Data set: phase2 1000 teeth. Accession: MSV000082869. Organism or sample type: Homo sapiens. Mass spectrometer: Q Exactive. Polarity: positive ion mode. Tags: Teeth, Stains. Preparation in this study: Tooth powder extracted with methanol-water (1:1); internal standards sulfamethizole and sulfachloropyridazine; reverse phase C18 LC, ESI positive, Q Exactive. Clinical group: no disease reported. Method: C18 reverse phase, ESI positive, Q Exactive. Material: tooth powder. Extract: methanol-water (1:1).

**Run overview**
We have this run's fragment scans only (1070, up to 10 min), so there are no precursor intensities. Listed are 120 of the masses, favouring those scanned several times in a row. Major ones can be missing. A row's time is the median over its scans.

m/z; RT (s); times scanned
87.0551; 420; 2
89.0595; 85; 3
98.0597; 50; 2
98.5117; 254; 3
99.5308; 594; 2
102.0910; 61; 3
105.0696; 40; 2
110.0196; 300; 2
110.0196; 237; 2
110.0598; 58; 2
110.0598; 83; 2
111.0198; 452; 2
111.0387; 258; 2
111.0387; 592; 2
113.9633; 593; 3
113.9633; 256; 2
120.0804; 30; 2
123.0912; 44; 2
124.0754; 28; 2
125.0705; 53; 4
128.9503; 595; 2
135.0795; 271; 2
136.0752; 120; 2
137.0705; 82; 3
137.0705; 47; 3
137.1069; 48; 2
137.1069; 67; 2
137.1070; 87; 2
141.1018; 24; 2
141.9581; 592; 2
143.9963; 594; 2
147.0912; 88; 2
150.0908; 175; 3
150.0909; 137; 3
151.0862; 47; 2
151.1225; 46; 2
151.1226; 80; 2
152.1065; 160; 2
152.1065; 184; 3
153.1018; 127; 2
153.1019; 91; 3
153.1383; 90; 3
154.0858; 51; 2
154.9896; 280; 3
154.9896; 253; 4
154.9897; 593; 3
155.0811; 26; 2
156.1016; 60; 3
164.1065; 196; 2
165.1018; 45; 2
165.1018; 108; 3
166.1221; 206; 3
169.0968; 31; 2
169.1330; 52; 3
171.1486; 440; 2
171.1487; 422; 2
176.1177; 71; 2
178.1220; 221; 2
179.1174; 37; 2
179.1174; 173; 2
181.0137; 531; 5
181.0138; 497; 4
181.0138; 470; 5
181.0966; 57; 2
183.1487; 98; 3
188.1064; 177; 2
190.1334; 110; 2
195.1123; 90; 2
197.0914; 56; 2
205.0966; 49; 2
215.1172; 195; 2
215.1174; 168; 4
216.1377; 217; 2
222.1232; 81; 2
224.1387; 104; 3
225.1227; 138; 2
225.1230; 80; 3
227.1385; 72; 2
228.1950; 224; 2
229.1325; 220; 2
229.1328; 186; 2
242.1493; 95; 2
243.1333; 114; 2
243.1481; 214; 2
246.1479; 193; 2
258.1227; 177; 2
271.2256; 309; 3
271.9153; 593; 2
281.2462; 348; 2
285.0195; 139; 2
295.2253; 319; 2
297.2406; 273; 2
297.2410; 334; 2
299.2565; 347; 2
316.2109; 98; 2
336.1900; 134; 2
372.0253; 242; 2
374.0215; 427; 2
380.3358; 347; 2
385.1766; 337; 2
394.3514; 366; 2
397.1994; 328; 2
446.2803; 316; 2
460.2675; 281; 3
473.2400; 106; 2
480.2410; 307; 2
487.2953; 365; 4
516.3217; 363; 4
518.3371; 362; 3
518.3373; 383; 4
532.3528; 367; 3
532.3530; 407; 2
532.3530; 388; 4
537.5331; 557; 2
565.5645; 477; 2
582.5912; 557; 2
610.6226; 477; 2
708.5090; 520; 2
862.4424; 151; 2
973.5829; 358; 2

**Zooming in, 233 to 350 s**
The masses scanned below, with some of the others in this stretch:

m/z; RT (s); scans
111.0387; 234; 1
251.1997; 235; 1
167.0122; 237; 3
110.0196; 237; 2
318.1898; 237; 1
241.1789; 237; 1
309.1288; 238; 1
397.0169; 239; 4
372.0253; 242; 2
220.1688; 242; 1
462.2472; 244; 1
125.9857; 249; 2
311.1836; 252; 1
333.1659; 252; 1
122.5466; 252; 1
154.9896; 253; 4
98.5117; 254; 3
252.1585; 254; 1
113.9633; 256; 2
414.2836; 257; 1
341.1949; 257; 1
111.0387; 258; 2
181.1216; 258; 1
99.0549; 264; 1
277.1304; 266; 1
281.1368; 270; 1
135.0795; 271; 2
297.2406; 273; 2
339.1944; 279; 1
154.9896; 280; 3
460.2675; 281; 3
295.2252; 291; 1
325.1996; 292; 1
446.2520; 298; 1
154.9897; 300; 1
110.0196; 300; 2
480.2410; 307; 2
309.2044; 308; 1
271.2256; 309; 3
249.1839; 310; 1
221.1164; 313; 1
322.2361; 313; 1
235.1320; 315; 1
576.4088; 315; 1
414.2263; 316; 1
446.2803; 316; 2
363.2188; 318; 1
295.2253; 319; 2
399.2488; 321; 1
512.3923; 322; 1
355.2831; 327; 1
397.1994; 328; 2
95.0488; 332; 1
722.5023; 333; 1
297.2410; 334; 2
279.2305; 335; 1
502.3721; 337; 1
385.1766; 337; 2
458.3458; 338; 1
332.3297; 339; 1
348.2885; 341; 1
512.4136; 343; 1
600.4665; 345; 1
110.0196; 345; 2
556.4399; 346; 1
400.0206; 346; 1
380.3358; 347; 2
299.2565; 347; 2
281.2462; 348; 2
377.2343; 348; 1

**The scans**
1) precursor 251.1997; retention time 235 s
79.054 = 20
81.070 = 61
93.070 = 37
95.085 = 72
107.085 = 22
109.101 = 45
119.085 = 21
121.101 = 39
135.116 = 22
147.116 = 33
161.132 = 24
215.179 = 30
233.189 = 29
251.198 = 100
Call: The ion is C16H27O2+. Confidence 1.00. Class: Fatty Acyls.
Fragment ions: 79.054 C6H7+ | 81.070 C6H9+ | 93.070 C7H9+ | 95.085 C7H11+ | 107.085 C8H11+ | 109.101 C8H13+ | 119.085 C9H11+ | 121.101 C9H13+ | 135.116 C10H15+ | 147.116 C11H15+ | 161.132 C12H17+ (C4H10O2 lost) | 215.179 C16H23+ (2 H2O lost) | 233.189 C16H25O+ (H2O lost) | 251.198 C16H27O2+ precursor

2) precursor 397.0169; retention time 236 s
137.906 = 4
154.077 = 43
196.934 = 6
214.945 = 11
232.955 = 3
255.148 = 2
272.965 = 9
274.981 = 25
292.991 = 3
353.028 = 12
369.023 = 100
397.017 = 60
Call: Losses from the precursor: CO to 369.023, CO2 to 353.028. Tentative formulas, best first: C19H14BrN2O3+, score 0.36.

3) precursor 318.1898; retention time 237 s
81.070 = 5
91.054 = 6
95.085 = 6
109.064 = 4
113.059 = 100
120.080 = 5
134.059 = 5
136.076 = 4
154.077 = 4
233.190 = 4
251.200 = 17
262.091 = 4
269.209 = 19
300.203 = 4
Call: By mass alone: 120.080 C8H10N+, 113.059 C6H9O2+, 95.085 C7H11+, 91.054 C7H7+. Tentative formulas, best first: C15H28NO6+, score 0.21.

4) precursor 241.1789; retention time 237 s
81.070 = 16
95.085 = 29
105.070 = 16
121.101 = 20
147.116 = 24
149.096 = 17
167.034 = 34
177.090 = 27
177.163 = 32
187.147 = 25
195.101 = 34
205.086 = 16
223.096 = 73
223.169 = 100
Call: The ion is C14H25O3+. Confidence 0.97.
Fragment ions: 81.070 C6H9+ | 95.085 C7H11+ | 105.070 C8H9+ | 121.101 C9H13+ | 147.116 C11H15+ | 177.163 C13H21+ (CH2O2 + H2O lost) | 187.147 C14H19+ (3 H2O lost) | 223.169 C14H23O2+ (H2O lost)
Chance of each structure for C14H24O3 [M+H]+: 10-hydroxy-14-methyl-1-oxacyclotetradec-8-en-2-one, CC1CCCC(O)C=CCCCCCC(=O)O1 0.05 | 4-(3-hexyloxetan-2-yl)-2-methylbut-2-enoic acid, CCCCCCC1COC1CC=C(C)C(=O)O 0.04 | Putaminoxin B, CCCCCC1CC=CC(O)CCCC(=O)O1 0.03 | something else 0.88

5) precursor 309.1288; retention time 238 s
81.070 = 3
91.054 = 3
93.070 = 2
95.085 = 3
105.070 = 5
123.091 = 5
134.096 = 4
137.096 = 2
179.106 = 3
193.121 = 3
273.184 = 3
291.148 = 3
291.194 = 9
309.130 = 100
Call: By mass alone: 137.096 C9H13O+, 105.070 C8H9+, 95.085 C7H11+, 93.070 C7H9+, 91.054 C7H7+, 81.070 C6H9+. Often a marker: 91.054 (benzyl or tropylium); isomers are possible.

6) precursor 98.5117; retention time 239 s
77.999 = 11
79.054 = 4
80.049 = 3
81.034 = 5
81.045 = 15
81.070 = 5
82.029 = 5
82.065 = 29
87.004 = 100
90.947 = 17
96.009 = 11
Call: No annotation.

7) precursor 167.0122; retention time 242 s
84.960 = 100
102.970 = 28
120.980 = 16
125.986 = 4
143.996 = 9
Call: Likely inorganic or metal-containing ion. Confidence 0.80.

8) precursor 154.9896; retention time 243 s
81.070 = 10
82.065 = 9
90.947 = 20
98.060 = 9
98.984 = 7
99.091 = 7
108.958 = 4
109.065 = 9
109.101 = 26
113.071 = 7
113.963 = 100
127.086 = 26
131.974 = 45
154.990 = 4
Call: Likely inorganic or metal-containing ion. Confidence 0.80.

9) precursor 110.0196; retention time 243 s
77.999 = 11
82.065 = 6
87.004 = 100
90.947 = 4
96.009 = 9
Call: Likely inorganic or metal-containing ion. This scan alone may not settle the call. Confidence 0.90.

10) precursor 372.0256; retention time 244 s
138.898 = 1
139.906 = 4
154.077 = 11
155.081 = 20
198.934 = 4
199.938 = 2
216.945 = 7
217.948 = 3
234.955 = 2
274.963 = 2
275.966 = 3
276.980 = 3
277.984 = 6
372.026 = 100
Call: Likely inorganic or metal-containing ion. Confidence 0.80.

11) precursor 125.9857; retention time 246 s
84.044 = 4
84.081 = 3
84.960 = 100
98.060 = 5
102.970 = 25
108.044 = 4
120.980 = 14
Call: Probably not a sample metabolite as such: calcium adduct ion, CaC3H4NO2+. Confidence 0.65.

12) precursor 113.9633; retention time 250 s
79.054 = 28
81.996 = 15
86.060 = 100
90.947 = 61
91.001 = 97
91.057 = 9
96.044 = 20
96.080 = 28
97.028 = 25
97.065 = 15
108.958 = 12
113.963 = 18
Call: Not annotated.

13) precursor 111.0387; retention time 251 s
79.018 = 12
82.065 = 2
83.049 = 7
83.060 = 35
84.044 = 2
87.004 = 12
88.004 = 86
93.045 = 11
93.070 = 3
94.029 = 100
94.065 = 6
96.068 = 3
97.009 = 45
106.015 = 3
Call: Unassigned.

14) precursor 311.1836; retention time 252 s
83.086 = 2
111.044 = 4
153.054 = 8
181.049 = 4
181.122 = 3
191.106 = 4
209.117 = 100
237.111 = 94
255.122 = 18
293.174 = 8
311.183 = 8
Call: C17H27O5+; most likely C17H26O5 as [M+H]+. No structure assigned. Confidence 0.83.
Fragment ions: 153.054 C8H9O3+ | 181.049 C9H9O4+ | 191.106 C12H15O2+ | 209.117 C12H17O3+ | 237.111 C13H17O4+ (C4H10O lost) | 255.122 C13H19O5+ (C4H8 lost) | 293.174 C17H25O4+ (H2O lost) | 311.183 C17H27O5+ precursor

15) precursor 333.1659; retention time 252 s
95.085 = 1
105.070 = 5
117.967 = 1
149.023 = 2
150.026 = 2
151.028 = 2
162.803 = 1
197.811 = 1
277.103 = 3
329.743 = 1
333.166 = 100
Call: Elutes with scan 14, and together they fit one molecule, C17H26O5, as [M+H]+ there and [M+Na]+ here. So this ion is probably C17H26NaO5+.
Fragment ions: 95.085 C7H11+ | 105.070 C8H9+ | 149.023 C8H5O3+ | 277.103 C13H18NaO5+ (C4H8 lost) | 333.166 C17H26NaO5+ precursor

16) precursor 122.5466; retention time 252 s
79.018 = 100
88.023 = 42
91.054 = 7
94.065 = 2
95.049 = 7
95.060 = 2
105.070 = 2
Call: Not annotated.

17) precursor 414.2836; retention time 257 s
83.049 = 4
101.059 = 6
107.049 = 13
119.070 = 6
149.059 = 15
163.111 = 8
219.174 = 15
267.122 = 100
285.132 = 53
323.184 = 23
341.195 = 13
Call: The ion is C22H40NO6+. Some main peaks are unassigned, so the spectrum may be mixed.

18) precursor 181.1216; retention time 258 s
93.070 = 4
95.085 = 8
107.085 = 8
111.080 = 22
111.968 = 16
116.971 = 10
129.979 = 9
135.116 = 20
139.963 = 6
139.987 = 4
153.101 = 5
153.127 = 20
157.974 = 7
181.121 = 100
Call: C11H17O2+; most likely C11H16O2 as [M+H]+. No structure assigned. Confidence 0.87.
Fragment ions: 93.070 C7H9+ (C4H8O2 lost) | 95.085 C7H11+ (C4H6O2 lost) | 107.085 C8H11+ (C3H6O2 lost) | 111.080 C7H11O+ (C4H6O lost) | 135.116 C10H15+ (CH2O2 lost) | 153.127 C10H17O+ (CO lost) | 181.121 C11H17O2+ precursor

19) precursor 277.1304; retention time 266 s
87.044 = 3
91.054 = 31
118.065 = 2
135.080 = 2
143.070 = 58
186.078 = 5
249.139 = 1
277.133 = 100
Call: By mass alone: 143.070 C7H11O3+, 91.054 C7H7+. Often a marker: 91.054 (benzyl or tropylium); isomers are possible.

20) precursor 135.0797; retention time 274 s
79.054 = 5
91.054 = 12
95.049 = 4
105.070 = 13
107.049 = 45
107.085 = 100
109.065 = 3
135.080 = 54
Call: The ion is C9H11O+. Confidence 1.00. Class: Benzene and substituted derivatives.
Fragment ions: 79.054 C6H7+ (C3H4O lost) | 91.054 C7H7+ (C2H4O lost) | 95.049 C6H7O+ (C3H4 lost) | 105.070 C8H9+ (CH2O lost) | 107.049 C7H7O+ (C2H4 lost) | 107.085 C8H11+ (CO lost) | 135.080 C9H11O+ precursor

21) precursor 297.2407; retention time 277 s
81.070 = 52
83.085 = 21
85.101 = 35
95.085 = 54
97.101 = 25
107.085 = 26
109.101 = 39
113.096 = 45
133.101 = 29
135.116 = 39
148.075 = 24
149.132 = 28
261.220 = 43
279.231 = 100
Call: The ion is C18H33O3+. Confidence 1.00. Class: Fatty Acyls.
Fragment ions: 81.070 C6H9+ | 83.085 C6H11+ | 85.101 C6H13+ | 95.085 C7H11+ | 97.101 C7H13+ | 107.085 C8H11+ | 109.101 C8H13+ | 113.096 C7H13O+ | 133.101 C10H13+ | 135.116 C10H15+ | 149.132 C11H17+ | 261.220 C18H29O+ (2 H2O lost) | 279.231 C18H31O2+ (H2O lost)

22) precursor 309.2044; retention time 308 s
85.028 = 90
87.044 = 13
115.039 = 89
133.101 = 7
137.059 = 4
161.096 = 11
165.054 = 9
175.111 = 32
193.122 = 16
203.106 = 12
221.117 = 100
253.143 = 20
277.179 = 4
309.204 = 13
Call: The ion is C18H29O4+. Confidence 0.97.
Fragment ions: 85.028 C4H5O2+ | 87.044 C4H7O2+ | 115.039 C5H7O3+ | 133.101 C10H13+ | 137.059 C8H9O2+ | 161.096 C11H13O+ | 165.054 C9H9O3+ | 175.111 C12H15O+ | 193.122 C12H17O2+ | 221.117 C13H17O3+ (C5H12O lost) | 253.143 C14H21O4+ (C4H8 lost) | 277.179 C17H25O3+ (CH4O lost) | 309.204 C18H29O4+ precursor

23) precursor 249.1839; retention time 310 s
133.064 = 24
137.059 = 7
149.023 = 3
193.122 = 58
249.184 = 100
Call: The ion is C16H25O2+. Confidence 1.00.
Fragment ions: 133.064 C9H9O+ | 137.059 C8H9O2+ | 193.122 C12H17O2+ (C4H8 lost) | 249.184 C16H25O2+ precursor

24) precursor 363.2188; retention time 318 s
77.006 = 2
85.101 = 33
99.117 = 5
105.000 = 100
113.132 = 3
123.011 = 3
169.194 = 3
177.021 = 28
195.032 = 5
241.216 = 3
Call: C18H35O5S+; most likely C18H34O5S as [M+H]+. No structure assigned. Confidence 0.98. Class: Carboxylic acids and derivatives.
Fragment ions: 85.101 C6H13+ | 99.117 C7H15+ | 105.000 C3H5O2S+ | 177.021 C6H9O4S+ | 195.032 C6H11O5S+
Chance of each structure for C18H34O5S [M+H]+: CCCCCCCCCCCCOC(=O)CCS(=O)CCC(=O)O (in silico) 0.12 | something else 0.88

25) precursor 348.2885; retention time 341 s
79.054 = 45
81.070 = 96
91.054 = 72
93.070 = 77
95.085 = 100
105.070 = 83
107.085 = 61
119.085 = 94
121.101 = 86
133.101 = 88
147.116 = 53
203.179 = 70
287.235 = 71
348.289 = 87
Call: Level 3: C22H37NO2 | [M+H]+ | NAE 20:4 or isomer.
Fragment ions: 79.054 C6H7+ | 81.070 C6H9+ | 91.054 C7H7+ | 93.070 C7H9+ | 95.085 C7H11+ | 105.070 C8H9+ | 107.085 C8H11+ | 119.085 C9H11+ | 121.101 C9H13+ | 133.101 C10H13+ | 147.116 C11H15+ | 203.179 C15H23+ | 287.235 C20H31O+ (C2H7NO lost) | 348.289 C22H38NO2+ precursor

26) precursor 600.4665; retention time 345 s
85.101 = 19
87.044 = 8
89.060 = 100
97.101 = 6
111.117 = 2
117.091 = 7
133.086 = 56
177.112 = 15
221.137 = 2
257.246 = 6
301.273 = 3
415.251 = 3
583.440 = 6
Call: C30H66NO10+; most likely C30H62O10 as [M+NH4]+. No structure assigned. Confidence 0.97. Class: Organooxygen compounds.
Fragment ions: 85.101 C6H13+ | 87.044 C4H7O2+ | 89.060 C4H9O2+ | 97.101 C7H13+ | 117.091 C6H13O2+ | 133.086 C6H13O3+ | 177.112 C8H17O4+ | 257.246 C16H33O2+ | 583.440 C30H63O10+ (NH3 lost)
Chance of each structure for C30H62O10 [M+NH4]+: CCCCCCCCCCOCC(C)OCC(C)OCCOCCOCCOCCOCCOCCOCCO 0.51 | Polidocanol, CCCCCCCCCCCCOCCOCCOCCOCCOCCOCCOCCOCCOCCO 0.03 | something else 0.46

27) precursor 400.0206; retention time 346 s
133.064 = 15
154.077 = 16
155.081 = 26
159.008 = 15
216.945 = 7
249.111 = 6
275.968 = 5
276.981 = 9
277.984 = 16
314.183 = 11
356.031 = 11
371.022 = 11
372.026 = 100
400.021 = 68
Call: Losses from the precursor: CO to 372.026, CO2 to 356.031.

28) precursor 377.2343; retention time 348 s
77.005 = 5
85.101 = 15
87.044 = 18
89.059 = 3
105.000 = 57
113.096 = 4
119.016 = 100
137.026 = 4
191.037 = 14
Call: C19H37O5S+; most likely C19H36O5S as [M+H]+. No structure assigned. Confidence 0.92. Class: Carboxylic acids and derivatives.
Fragment ions: 77.005 C2H5OS+ | 85.101 C6H13+ | 87.044 C4H7O2+ | 105.000 C3H5O2S+ | 119.016 C4H7O2S+ | 137.026 C4H9O3S+ | 191.037 C7H11O4S+

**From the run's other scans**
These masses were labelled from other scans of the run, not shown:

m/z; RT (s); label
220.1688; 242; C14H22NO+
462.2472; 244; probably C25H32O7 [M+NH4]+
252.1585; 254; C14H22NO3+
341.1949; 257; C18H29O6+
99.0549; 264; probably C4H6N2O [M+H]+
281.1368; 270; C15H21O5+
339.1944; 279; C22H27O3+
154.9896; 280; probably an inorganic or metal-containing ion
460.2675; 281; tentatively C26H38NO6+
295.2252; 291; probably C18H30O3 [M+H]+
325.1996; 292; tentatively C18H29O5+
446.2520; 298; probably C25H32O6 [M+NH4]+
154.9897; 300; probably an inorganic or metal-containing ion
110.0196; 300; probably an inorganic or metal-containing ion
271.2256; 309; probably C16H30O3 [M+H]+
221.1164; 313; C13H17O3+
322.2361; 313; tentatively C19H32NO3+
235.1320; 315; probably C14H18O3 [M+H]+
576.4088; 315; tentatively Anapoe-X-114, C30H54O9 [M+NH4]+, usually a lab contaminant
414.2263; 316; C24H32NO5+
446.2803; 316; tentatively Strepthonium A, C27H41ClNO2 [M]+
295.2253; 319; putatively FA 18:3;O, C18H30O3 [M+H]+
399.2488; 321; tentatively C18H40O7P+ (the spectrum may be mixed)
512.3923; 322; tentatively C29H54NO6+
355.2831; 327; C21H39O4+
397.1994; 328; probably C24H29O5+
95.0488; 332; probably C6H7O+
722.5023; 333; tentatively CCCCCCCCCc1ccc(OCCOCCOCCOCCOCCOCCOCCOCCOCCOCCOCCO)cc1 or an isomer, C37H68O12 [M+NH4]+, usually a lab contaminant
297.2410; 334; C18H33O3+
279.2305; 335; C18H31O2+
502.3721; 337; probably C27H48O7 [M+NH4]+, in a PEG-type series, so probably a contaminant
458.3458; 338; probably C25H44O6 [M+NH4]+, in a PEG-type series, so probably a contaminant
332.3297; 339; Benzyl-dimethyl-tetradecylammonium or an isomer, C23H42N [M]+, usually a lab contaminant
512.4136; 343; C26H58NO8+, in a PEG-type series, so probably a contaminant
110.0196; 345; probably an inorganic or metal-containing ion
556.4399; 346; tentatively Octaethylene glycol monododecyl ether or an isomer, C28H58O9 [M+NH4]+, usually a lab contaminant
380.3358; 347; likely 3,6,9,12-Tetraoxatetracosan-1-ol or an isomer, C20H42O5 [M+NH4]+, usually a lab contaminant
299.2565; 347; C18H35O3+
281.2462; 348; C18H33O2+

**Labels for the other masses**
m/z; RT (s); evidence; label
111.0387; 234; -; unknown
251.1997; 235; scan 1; C16H27O2+
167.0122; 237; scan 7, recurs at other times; probably an inorganic or metal-containing ion (perhaps background, or a peak's tail)
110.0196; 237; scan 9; probably an inorganic or metal-containing ion
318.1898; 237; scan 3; unknown
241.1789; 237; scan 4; C14H25O3+
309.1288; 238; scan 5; unknown
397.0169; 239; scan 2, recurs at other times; unknown (perhaps background, or a peak's tail)
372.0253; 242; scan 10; probably an inorganic or metal-containing ion
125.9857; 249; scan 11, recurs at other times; probably a calcium adduct ion (perhaps background, or a peak's tail)
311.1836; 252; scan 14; probably C17H26O5 [M+H]+
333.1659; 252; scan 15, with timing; probably [M+Na]+ of the molecule that gives 311.1836 (C17H26O5)
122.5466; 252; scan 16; unknown
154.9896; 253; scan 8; probably an inorganic or metal-containing ion
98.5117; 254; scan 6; unknown
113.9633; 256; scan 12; unknown
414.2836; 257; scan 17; probably C22H40NO6+ (the spectrum may be mixed)
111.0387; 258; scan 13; unknown
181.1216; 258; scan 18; probably C11H16O2 [M+H]+
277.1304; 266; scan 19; unknown
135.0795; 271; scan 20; C9H11O+
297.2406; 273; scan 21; C18H33O3+
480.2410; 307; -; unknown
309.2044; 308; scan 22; C18H29O4+
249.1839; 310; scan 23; C16H25O2+
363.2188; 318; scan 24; probably C18H34O5S [M+H]+
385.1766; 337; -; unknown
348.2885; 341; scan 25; tentatively NAE 20:4 or an isomer, C22H37NO2 [M+H]+
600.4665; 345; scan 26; probably C30H62O10 [M+NH4]+, in a PEG-type series, so probably a contaminant
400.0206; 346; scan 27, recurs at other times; unknown (perhaps background, or a peak's tail)
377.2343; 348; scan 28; probably C19H36O5S [M+H]+

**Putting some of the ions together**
- At 252 s, 2 masses probably come from one molecule, C17H26O5: 311.1836 [M+H]+ and 333.1659 [M+Na]+.